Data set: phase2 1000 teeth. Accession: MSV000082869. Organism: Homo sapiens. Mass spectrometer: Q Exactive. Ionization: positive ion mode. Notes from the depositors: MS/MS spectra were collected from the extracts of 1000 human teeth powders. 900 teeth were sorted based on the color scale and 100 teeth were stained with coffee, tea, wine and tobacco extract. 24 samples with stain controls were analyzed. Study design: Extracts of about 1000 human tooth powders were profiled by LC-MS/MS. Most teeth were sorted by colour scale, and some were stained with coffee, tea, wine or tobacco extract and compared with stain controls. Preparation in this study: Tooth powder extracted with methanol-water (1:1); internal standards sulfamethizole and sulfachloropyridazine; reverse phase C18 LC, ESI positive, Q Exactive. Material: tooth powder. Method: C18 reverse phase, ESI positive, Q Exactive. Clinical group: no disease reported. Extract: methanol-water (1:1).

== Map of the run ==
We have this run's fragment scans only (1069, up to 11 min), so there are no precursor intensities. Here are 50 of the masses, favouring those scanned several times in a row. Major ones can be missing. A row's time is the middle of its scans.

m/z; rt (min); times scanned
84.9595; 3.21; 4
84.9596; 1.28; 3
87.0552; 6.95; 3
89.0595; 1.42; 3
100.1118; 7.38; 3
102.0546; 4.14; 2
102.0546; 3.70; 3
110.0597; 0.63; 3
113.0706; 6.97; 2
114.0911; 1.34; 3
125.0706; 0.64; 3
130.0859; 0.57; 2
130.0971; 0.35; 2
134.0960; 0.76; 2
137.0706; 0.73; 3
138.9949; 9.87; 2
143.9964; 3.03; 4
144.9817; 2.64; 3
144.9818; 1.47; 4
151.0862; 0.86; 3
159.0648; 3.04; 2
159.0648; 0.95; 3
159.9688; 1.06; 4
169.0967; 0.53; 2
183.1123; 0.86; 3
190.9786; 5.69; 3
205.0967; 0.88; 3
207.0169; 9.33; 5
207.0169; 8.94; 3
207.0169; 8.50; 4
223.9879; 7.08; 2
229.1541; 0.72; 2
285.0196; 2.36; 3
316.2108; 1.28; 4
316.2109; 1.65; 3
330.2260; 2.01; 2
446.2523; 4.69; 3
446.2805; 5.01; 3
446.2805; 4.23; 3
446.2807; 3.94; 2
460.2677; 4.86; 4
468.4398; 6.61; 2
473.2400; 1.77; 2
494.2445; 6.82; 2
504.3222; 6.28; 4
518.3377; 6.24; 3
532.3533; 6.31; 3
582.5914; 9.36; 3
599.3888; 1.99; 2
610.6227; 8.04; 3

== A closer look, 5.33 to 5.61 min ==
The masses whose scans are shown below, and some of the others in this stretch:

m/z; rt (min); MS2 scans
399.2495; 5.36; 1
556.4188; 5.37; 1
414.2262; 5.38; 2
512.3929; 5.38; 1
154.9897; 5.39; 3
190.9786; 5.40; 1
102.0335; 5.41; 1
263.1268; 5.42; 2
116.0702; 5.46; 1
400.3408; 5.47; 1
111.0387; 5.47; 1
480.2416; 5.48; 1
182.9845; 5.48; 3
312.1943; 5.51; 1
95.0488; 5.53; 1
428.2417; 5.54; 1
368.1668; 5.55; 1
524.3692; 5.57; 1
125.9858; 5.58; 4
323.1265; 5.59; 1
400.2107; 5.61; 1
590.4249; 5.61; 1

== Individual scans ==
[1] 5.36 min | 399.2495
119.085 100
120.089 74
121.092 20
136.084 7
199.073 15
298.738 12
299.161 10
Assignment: Likely Tri(butoxyethyl)phosphate, CCCCOCCOP(=O)(OCCOCCCC)OCCOCCCC (C18H39O7P, [M+H]+).
Structure candidates for C18H39O7P [M+H]+, most likely first:
- 90% Tri(butoxyethyl)phosphate, CCCCOCCOP(=O)(OCCOCCCC)OCCOCCCC
- 10% something else
Annotated peaks:
- 299.161 C12H28O6P+ (piece *OP(=O)(OCCOCCCC)OCCOCCCC)
- 199.073 C6H16O5P+
- 119.085 C9H11+

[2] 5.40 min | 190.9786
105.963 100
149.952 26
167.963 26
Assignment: Likely inorganic or metal-containing ion.

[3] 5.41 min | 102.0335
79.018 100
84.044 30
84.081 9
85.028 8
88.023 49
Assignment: No confident formula. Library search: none.

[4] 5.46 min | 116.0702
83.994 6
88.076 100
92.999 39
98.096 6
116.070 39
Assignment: C5H10NO2+; most likely C5H9NO2 as [M+H]+. No structure assigned. A better scan would help confirm this.
Structure candidates for C5H9NO2 [M+H]+, most likely first:
- 7% N-Formylmorpholine, O=CN1CCOCC1
- 3% N-[(Z)-1-methoxyprop-1-en-2-yl]formamide, COC=C(C)NC=O
- 90% something else
Annotated peaks:
- 116.070 C5H10NO2+ precursor
- 88.076 C4H10NO+ loss of CO

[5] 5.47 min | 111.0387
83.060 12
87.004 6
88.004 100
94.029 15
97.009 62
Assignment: No confident formula. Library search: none.

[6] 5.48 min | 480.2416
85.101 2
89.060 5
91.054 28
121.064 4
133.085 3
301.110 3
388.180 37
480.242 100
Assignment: Tentative formulas, best first: C21H38NO11+ 0.63. Assuming C21H38NO11+: assigned product ions: 388.180 C14H30NO11+, 133.085 C6H13O3+, 121.064 C8H9O+, 91.054 C7H7+, 89.060 C4H9O2+, 85.101 C6H13+. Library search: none.

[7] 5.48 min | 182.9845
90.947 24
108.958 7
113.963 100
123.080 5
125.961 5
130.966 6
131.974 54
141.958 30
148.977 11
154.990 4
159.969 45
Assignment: Likely inorganic or metal-containing ion.

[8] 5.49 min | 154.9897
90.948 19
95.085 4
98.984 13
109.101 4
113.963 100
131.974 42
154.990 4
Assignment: Likely inorganic or metal-containing ion.

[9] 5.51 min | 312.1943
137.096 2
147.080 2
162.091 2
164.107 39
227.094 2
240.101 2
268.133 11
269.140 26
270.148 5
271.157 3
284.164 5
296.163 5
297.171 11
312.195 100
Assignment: Tentatively CC1=CC(=O)C(C(C)C)=CC1=Nc1cc(C(C)C)c(O)cc1C or a related isomer (C20H25NO2, [M+H]+).
Structure candidates for C20H25NO2 [M+H]+, most likely first:
- 41% CC1=CC(=O)C(C(C)C)=CC1=Nc1cc(C(C)C)c(O)cc1C
- 59% something else
Annotated peaks:
- 312.195 C20H26NO2+ precursor
- 297.171 C19H23NO2+•
- 296.163 C19H22NO2+ loss of CH4
- 284.164 C18H22NO2+ loss of C2H4
- 270.148 C17H20NO2+ loss of C3H6
- 269.140 C17H19NO2+•
- 268.133 C17H18NO2+ loss of C3H8
- 240.101 C15H14NO2+ loss of C5H12
- 164.107 C10H14NO+
- 162.091 C10H12NO+
- 147.080 C10H11O+
- 137.096 C9H13O+

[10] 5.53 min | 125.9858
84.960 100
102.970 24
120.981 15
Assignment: Probably not a sample metabolite as such: calcium adduct ion, CaC3H4NO2+.

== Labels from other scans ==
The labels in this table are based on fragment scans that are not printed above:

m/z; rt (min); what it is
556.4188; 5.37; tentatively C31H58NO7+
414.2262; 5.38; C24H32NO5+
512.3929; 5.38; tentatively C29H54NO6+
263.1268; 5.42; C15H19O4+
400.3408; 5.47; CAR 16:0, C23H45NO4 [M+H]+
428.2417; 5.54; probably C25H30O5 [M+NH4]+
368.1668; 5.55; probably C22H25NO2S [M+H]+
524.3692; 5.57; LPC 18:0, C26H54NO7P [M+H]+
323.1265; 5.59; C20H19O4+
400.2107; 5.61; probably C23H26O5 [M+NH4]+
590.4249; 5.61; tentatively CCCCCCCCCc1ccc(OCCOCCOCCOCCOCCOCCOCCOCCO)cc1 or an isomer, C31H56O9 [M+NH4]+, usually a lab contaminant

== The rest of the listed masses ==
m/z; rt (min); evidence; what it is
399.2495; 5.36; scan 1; likely Tri(butoxyethyl)phosphate, C18H39O7P [M+H]+, usually a lab contaminant
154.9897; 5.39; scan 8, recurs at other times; probably an inorganic or metal-containing ion (perhaps background, or a peak's tail)
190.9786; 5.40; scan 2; probably an inorganic or metal-containing ion
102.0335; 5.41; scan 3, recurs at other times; unlabelled (perhaps background, or a peak's tail)
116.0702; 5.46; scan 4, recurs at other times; probably C5H9NO2 [M+H]+ (perhaps background, or a peak's tail)
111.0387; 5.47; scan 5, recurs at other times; unlabelled (perhaps background, or a peak's tail)
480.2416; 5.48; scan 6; unlabelled
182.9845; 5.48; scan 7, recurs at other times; probably an inorganic or metal-containing ion (perhaps background, or a peak's tail)
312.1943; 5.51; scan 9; tentatively CC1=CC(=O)C(C(C)C)=CC1=Nc1cc(C(C)C)c(O)cc1C or an isomer, C20H25NO2 [M+H]+
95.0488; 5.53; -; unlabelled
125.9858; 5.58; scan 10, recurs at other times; probably a calcium adduct ion (perhaps background, or a peak's tail)